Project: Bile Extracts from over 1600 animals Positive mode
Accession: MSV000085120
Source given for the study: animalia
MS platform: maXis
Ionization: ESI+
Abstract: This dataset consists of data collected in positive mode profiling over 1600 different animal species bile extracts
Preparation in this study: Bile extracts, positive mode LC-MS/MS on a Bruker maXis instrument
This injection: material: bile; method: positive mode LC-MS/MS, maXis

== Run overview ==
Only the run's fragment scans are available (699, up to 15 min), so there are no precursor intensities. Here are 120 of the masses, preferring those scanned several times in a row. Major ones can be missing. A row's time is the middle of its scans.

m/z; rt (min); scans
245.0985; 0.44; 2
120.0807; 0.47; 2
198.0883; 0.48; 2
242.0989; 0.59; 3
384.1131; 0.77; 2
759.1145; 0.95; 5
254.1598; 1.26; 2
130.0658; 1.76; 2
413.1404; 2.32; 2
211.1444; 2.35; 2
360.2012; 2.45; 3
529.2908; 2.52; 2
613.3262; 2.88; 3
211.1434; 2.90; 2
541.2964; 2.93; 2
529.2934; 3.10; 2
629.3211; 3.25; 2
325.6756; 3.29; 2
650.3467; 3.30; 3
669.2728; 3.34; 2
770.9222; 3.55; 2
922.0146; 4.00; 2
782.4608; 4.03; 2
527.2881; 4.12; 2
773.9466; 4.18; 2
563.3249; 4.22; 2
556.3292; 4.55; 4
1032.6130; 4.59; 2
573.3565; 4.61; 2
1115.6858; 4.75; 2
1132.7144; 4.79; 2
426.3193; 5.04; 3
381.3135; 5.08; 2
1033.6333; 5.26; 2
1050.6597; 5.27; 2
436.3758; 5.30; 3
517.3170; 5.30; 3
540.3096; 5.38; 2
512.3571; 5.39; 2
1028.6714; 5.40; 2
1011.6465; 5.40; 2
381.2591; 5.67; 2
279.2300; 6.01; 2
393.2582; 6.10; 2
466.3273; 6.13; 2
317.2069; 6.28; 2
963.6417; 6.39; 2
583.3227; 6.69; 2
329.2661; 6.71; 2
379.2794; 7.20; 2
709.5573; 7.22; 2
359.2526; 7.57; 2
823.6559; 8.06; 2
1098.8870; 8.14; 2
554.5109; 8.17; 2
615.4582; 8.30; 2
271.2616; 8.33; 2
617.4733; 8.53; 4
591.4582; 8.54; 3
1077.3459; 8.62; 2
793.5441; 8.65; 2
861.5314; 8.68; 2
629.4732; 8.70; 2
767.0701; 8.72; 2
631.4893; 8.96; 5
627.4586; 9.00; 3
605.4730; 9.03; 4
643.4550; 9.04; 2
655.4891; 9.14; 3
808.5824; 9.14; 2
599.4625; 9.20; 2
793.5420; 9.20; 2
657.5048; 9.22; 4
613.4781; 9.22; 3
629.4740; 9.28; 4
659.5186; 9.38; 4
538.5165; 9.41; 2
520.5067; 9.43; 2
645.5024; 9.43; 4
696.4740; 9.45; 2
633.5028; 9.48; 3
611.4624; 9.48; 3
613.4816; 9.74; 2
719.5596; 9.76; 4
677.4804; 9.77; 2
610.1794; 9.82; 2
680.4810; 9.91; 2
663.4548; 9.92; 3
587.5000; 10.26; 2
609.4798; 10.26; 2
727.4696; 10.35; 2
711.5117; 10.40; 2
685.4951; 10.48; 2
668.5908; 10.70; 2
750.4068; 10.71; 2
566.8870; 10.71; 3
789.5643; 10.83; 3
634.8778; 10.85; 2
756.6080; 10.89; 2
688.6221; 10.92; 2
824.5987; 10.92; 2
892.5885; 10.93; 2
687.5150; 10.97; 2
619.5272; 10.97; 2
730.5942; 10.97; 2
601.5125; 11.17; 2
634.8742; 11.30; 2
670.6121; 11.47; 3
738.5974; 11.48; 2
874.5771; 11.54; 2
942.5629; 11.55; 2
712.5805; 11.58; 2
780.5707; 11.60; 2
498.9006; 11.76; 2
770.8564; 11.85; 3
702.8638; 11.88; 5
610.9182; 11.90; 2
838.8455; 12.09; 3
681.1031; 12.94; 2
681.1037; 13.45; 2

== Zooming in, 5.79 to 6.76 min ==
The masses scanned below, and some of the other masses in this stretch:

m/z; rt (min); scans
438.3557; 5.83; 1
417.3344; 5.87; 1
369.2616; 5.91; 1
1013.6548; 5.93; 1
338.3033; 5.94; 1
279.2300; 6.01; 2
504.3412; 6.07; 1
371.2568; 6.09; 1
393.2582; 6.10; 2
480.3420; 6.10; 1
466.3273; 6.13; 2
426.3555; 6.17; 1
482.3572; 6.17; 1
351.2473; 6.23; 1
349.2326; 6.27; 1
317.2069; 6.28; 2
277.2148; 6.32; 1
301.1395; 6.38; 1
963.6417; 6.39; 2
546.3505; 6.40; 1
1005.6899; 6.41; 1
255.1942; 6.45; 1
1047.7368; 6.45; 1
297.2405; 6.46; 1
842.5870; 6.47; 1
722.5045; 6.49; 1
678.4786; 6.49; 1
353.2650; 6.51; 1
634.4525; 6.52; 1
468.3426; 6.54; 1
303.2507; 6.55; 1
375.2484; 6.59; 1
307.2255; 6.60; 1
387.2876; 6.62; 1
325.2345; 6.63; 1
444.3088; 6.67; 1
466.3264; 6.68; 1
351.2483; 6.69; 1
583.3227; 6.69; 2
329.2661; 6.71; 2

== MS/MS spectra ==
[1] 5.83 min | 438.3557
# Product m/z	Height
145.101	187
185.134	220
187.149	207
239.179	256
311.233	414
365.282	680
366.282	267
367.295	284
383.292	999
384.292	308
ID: Composition C26H48NO4+; not identified further. This scan alone may not settle the call. Some main peaks are unassigned, so the spectrum may be mixed.

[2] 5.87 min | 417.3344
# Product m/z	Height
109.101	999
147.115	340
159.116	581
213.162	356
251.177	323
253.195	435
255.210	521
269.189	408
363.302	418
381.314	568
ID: Composition C27H45O3+; not identified further. Likely class: Steroids and steroid derivatives.
Peaks: 109.101 C8H13+ | 147.115 C11H15+ | 159.116 C12H15+ | 213.162 C16H21+ | 255.210 C19H27+ | 363.302 C27H39+ | 381.314 C27H41O+

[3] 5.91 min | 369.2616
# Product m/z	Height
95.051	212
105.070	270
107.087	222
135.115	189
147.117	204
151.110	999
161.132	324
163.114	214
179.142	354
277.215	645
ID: Ion formula probably C21H37O5+. This spectrum alone may not be enough to confirm it.
Peaks: 105.070 C8H9+ | 107.087 C8H11+ | 147.117 C11H15+ | 151.110 C10H15O+ | 161.132 C12H17+ | 179.142 C12H19O+ | 277.215 C18H29O2+

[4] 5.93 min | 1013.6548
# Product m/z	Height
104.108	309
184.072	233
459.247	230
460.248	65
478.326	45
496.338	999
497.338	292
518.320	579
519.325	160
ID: Composition C48H100N2NaO14P2+; not identified further. Likely class: Glycerophospholipids.
Peaks: 104.108 C5H14NO+

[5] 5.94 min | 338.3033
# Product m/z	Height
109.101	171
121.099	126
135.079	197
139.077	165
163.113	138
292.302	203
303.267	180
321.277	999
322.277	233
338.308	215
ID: Ion formula probably C21H40NO2+.
Peaks: 109.101 C8H13+ | 135.079 C9H11O+ | 163.113 C11H15O+ | 292.302 C20H38N+ | 303.267 C21H35O+ | 321.277 C21H37O2+ | 338.308 C21H40NO2+ precursor

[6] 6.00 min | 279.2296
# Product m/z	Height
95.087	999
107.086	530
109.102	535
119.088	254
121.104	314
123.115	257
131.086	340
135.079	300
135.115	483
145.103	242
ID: A weak lead: FA 18:3, C18H30O2, [M+H]+.
Peaks: 95.087 C7H11+ | 107.086 C8H11+ | 109.102 C8H13+ | 123.115 C9H15+ | 131.086 C10H11+ | 135.079 C9H11O+ | 135.115 C10H15+

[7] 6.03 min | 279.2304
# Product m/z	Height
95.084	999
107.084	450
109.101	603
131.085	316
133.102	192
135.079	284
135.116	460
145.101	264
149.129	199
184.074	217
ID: A weak lead: FA 18:3, C18H30O2, [M+H]+.
Peaks: 95.084 C7H11+ | 107.084 C8H11+ | 109.101 C8H13+ | 131.085 C10H11+ | 133.102 C10H13+ | 135.079 C9H11O+ | 135.116 C10H15+ | 145.101 C11H13+

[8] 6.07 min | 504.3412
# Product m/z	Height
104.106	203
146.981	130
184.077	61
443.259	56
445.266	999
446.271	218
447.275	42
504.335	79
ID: Ion C24H52NNaO6P+, likely [M+Na]+ of C24H52NO6P; structure open. Likely class: Glycerophospholipids.
Peaks: 104.106 C5H14NO+ | 146.981 C2H5NaO4P+ | 445.266 C21H43NaO6P+

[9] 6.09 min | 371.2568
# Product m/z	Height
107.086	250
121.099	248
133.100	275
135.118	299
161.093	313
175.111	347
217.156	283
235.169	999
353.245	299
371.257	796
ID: Likely 3-oxochola-4,6-dien-24-oate, CC(CCC(=O)O)C1CCC2C3C=CC4=CC(=O)CCC4(C)C3CCC12C (C24H34O3, [M+H]+). Likely class: Steroids and steroid derivatives.
Candidates for C24H34O3 [M+H]+, with the chance of each: 3-oxochola-4,6-dien-24-oate, CC(CCC(=O)O)C1CCC2C3C=CC4=CC(=O)CCC4(C)C3CCC12C: 0.82 | C=CCC1CC2=CC(=O)CCC2(C)C2CCC3(C)C(CC(=O)O)CCC3C12: 0.03 | none of these: 0.15
Peaks: 107.086 C8H11+ | 121.099 C9H13+ | 133.100 C10H13+ | 135.118 C10H15+ | 175.111 C12H15O+ | 235.169 C15H23O2+ | 353.245 C24H33O2+ | 371.257 C24H35O3+ precursor

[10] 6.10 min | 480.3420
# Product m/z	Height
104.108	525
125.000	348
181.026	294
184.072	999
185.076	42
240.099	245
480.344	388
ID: Ion C24H51NO6P+, likely [M+H]+ of C24H50NO6P; structure open. Likely class: Glycerophospholipids.
Peaks: 104.108 C5H14NO+ | 125.000 C2H6O4P+ | 181.026 C5H10O5P+ | 184.072 C5H15NO4P+ | 240.099 C8H19NO5P+ | 480.344 C24H51NO6P+ precursor

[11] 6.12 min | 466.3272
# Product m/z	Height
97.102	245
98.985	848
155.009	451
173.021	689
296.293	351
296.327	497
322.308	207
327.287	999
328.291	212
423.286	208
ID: Composition C23H49NO6P+; not identified further.
Peaks: 97.102 C7H13+ | 98.985 H4O4P+ | 155.009 C3H8O5P+ | 296.293 C19H38NO+ | 322.308 C21H40NO+ | 327.287 C20H39O3+ | 423.286 C21H44O6P+

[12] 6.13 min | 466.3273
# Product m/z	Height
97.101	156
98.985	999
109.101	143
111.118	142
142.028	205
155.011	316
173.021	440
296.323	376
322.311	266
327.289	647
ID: A weak lead: LPE O-18:1, C23H48NO6P, [M+H]+.
Peaks: 97.101 C7H13+ | 98.985 H4O4P+ | 109.101 C8H13+ | 111.118 C8H15+ | 173.021 C3H10O6P+ | 322.311 C21H40NO+ | 327.289 C20H39O3+

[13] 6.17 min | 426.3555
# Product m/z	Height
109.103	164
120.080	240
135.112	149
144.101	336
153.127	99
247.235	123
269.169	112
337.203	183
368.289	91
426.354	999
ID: Ion formula probably C25H48NO4+.

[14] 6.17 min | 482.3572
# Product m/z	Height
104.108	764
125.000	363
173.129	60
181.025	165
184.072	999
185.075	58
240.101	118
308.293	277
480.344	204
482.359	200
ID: Tentative: LPC O-16:0 (C24H52NO6P, [M+H]+). (ether lysophosphatidylcholine).
Peaks: 104.108 C5H14NO+ | 125.000 C2H6O4P+ | 181.025 C5H10O5P+ | 184.072 C5H15NO4P+ | 482.359 C24H53NO6P+ precursor

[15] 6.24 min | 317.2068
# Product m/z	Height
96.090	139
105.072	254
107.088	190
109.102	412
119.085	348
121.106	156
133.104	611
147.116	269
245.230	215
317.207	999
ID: Composition C18H30NaO3+; not identified further. Another ion of the same compound would help confirm this.

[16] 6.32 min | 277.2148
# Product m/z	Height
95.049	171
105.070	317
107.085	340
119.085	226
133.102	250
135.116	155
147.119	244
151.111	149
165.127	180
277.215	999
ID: Composition C18H29O2+; not identified further.
Peaks: 95.049 C6H7O+ | 105.070 C8H9+ | 107.085 C8H11+ | 119.085 C9H11+ | 133.102 C10H13+ | 135.116 C10H15+ | 151.111 C10H15O+ | 165.127 C11H17O+ | 277.215 C18H29O2+ precursor

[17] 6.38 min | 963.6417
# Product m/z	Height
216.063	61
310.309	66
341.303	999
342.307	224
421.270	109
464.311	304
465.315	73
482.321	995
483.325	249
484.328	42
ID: Composition C46H97N2O14P2+; not identified further. Likely class: Glycerophospholipids.
Peaks: 310.309 C20H40NO+ | 341.303 C21H41O3+

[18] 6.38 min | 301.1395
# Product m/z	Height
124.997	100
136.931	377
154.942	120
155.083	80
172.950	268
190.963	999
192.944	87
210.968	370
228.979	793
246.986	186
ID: Ion formula probably C16H22NaO4+. This scan alone may not settle the call. Some main peaks are unassigned, so the spectrum may be mixed.

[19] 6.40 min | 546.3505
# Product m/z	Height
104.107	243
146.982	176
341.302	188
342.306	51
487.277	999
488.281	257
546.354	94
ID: LPC 18:0, C26H54NO7P, [M+Na]+ (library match). Class: lysophosphatidylcholine.
Peaks: 104.107 C5H14NO+ | 146.982 C2H5NaO4P+ | 341.302 C21H41O3+ | 487.277 C23H45NaO7P+ | 546.354 C26H54NNaO7P+ precursor

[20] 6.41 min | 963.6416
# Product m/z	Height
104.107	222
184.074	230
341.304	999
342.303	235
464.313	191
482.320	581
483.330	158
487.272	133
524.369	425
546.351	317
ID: Ion formula probably C46H97N2O14P2+.
Peaks: 104.107 C5H14NO+

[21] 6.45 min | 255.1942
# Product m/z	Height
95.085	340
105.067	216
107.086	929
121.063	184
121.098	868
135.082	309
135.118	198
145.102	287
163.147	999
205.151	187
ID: Composition C15H27O3+; not identified further.
Peaks: 95.085 C7H11+ | 107.086 C8H11+ | 121.063 C8H9O+ | 135.082 C9H11O+ | 135.118 C10H15+ | 163.147 C12H19+

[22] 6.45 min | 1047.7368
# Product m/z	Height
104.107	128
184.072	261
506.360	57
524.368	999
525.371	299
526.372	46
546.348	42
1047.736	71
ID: Comes out with scan 19, and the two masses fit one molecule, C26H54NO7P, as [M+Na]+ there and [2M+H]+ here. The ion is then C52H109N2O14P2+.

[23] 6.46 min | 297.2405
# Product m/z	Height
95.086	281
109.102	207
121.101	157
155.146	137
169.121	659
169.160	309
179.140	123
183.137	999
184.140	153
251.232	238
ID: Ion C18H33O3+, likely [M+H]+ of C18H32O3; structure open.
Peaks: 95.086 C7H11+ | 109.102 C8H13+ | 121.101 C9H13+ | 169.121 C10H17O2+ | 169.160 C11H21O+ | 183.137 C11H19O2+

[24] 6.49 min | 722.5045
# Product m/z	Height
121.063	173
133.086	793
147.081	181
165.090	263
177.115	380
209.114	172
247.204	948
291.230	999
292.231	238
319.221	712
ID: Composition C37H72NO12+; not identified further.
Peaks: 121.063 C8H9O+ | 133.086 C6H13O3+ | 147.081 C10H11O+ | 165.090 C10H13O2+ | 247.204 C17H27O+ | 291.230 C19H31O2+

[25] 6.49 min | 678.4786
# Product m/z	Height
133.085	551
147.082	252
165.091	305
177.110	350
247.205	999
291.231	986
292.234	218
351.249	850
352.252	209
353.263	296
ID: [M+NH4]+ of C35H64O11; a weak lead is CCCCCCCCCc1ccc(OCCOCCOCCOCCOCCOCCOCCOCCOCCOCCO)cc1 or something close to it. Likely class: Phenol ethers.
Candidates for C35H64O11 [M+NH4]+, with the chance of each: CCCCCCCCCc1ccc(OCCOCCOCCOCCOCCOCCOCCOCCOCCOCCO)cc1: 0.34 | CC(C)CC(C)CC(C)c1ccc(OCCOCCOCCOCCOCCOCCOCCOCCOCCOCCO)cc1: 0.06 | CCC(C)CCC(CC)c1ccc(OCCOCCOCCOCCOCCOCCOCCOCCOCCOCCO)cc1: 0.06 | CCCCCCC(C)(C)c1ccc(OCCOCCOCCOCCOCCOCCOCCOCCOCCOCCO)cc1: 0.04 | CC(C)CCCCCCc1ccc(OCCOCCOCCOCCOCCOCCOCCOCCOCCOCCO)cc1: 0.03 | none of these: 0.47
Peaks: 133.085 C6H13O3+ | 165.091 C10H13O2+ | 177.110 C8H17O4+ | 247.205 C17H27O+ | 291.231 C19H31O2+ | 351.249 C21H35O4+

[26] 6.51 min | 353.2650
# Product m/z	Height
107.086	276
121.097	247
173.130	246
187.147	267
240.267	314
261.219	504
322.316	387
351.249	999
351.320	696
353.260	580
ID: By mass alone: 107.086 C8H11+.

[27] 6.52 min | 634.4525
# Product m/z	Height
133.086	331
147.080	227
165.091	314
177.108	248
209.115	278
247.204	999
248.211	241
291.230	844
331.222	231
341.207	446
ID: Composition C33H64NO10+; not identified further.
Peaks: 133.086 C6H13O3+ | 147.080 C10H11O+ | 165.091 C10H13O2+ | 209.115 C12H17O3+ | 247.204 C17H27O+ | 291.230 C19H31O2+

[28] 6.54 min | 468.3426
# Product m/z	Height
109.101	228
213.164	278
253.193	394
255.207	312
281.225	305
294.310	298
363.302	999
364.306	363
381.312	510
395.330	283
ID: Ion formula probably C23H51NO6P+. This scan alone may not settle the call.
Peaks: 109.101 C8H13+ | 213.164 C16H21+ | 281.225 C14H34O3P+ | 363.302 C20H44O3P+ | 381.312 C20H46O4P+ | 395.330 C21H48O4P+

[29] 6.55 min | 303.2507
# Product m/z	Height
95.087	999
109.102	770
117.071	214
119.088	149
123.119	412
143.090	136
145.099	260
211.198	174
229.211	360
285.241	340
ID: A weak lead: MG 14:0, C17H34O4, [M+H]+.
Peaks: 95.087 C7H11+ | 109.102 C8H13+ | 117.071 C9H9+ | 285.241 C17H33O3+

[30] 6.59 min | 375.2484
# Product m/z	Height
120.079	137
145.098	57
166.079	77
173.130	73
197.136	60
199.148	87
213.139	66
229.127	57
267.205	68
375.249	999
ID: Composition C21H36NaO4+; not identified further. Another ion of the same compound would help confirm this.

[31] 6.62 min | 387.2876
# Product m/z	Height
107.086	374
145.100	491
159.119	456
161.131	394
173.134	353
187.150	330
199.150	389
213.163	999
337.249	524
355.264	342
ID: Composition C25H39O3+; not identified further. Likely class: Steroids and steroid derivatives.
Candidates, with the chance of each: Cholic Acid, Methyl Ester, COC(=O)CCC(C)C1CCC2C3C(O)CC4CC(O)CCC4(C)C3CC(O)C12C as [M+H-2H2O]+: 0.06 | 7b-Hydroxy-3-oxo-5b-cholan-24-oate, COC(=O)CCC(C)C1CCC2C3C(O)CC4CC(=O)CCC4(C)C3CCC12C as [M+H-H2O]+: 0.05 | COC(=O)CCC(C)C1CCC2C3CCC4CC(=O)CCC4(C)C3CC(O)C12C as [M+H-H2O]+: 0.04 | none of these: 0.85
Peaks: 107.086 C8H11+ | 145.100 C11H13+ | 161.131 C12H17+ | 173.134 C13H17+ | 213.163 C16H21+ | 337.249 C24H33O+ | 355.264 C24H35O2+

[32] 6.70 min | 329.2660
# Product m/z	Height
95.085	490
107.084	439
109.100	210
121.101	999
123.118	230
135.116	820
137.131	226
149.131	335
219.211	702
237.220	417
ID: Ion C19H37O4+, likely [M+H]+ of C19H36O4; structure open. Likely class: Glycerolipids.
Peaks: 95.085 C7H11+ | 107.084 C8H11+ | 109.100 C8H13+ | 121.101 C9H13+ | 123.118 C9H15+ | 135.116 C10H15+ | 137.131 C10H17+ | 149.131 C11H17+ | 219.211 C16H27+ | 237.220 C16H29O+

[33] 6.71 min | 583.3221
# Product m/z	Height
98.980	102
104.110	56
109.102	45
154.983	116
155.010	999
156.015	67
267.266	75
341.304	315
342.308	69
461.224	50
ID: Probably LPI 18:0, C27H53O12P, as [M+H-H2O]+.
Peaks: 109.102 C8H13+ | 155.010 C3H8O5P+ | 267.266 C18H35O+ | 341.304 C21H41O3+

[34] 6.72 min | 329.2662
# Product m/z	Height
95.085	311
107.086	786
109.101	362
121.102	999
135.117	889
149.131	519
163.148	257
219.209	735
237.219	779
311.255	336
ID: Ion C19H37O4+, likely [M+H]+ of C19H36O4; structure open. Likely class: Glycerolipids.
Peaks: 95.085 C7H11+ | 107.086 C8H11+ | 109.101 C8H13+ | 121.102 C9H13+ | 135.117 C10H15+ | 149.131 C11H17+ | 163.148 C12H19+ | 219.209 C16H27+ | 237.219 C16H29O+ | 311.255 C19H35O3+

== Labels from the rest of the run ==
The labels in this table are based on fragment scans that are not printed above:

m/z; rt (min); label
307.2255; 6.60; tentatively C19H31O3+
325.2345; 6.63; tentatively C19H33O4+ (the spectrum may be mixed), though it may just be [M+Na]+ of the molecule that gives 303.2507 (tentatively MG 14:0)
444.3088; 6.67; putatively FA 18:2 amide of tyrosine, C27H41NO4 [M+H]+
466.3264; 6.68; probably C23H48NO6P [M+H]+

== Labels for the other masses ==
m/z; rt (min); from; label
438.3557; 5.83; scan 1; probably C26H48NO4+ (the spectrum may be mixed)
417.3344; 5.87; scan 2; C27H45O3+
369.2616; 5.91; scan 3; tentatively C21H37O5+
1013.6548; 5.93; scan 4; C48H100N2NaO14P2+
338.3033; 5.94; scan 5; tentatively C21H40NO2+
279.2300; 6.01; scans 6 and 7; tentatively FA 18:3, C18H30O2 [M+H]+
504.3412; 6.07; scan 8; probably C24H52NO6P [M+Na]+
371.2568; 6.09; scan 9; likely 3-oxochola-4,6-dien-24-oate, C24H34O3 [M+H]+
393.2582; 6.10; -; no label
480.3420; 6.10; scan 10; probably C24H50NO6P [M+H]+
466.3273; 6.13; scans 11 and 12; tentatively LPE O-18:1, C23H48NO6P [M+H]+
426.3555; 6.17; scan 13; tentatively C25H48NO4+
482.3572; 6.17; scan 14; tentatively LPC O-16:0 or an isomer, C24H52NO6P [M+H]+
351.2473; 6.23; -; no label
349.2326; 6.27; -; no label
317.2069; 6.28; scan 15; probably C18H30NaO3+
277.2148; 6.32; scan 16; C18H29O2+
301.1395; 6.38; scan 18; tentatively C16H22NaO4+ (the spectrum may be mixed)
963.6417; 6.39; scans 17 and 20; C46H97N2O14P2+
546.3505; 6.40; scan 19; putatively LPC 18:0, C26H54NO7P [M+Na]+
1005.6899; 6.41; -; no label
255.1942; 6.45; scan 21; C15H27O3+
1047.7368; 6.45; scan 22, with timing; probably [2M+H]+ of the molecule that gives 546.3505 (putatively LPC 18:0)
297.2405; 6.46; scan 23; probably C18H32O3 [M+H]+
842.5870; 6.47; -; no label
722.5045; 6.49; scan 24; C37H72NO12+
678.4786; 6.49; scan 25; tentatively CCCCCCCCCc1ccc(OCCOCCOCCOCCOCCOCCOCCOCCOCCOCCO)cc1 or an isomer, C35H64O11 [M+NH4]+, usually a lab contaminant
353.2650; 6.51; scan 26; no label
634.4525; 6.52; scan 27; C33H64NO10+
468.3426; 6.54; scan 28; tentatively C23H51NO6P+
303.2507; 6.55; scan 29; tentatively MG 14:0, C17H34O4 [M+H]+
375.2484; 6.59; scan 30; probably C21H36NaO4+
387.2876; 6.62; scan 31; C25H39O3+
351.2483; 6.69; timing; probably [M+Na]+ of the molecule that gives 329.2661 (C19H36O4)
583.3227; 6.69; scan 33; likely LPI 18:0, C27H53O12P [M+H-H2O]+
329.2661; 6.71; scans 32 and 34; probably C19H36O4 [M+H]+

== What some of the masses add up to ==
- At 6.40 min, 2 masses probably come from one molecule, putatively LPC 18:0 (C26H54NO7P): 546.3505 [M+Na]+ and 1047.7368 [2M+H]+.
- At 6.71 min, 2 masses probably come from one molecule, C19H36O4: 329.2661 [M+H]+ and 351.2483 [M+Na]+.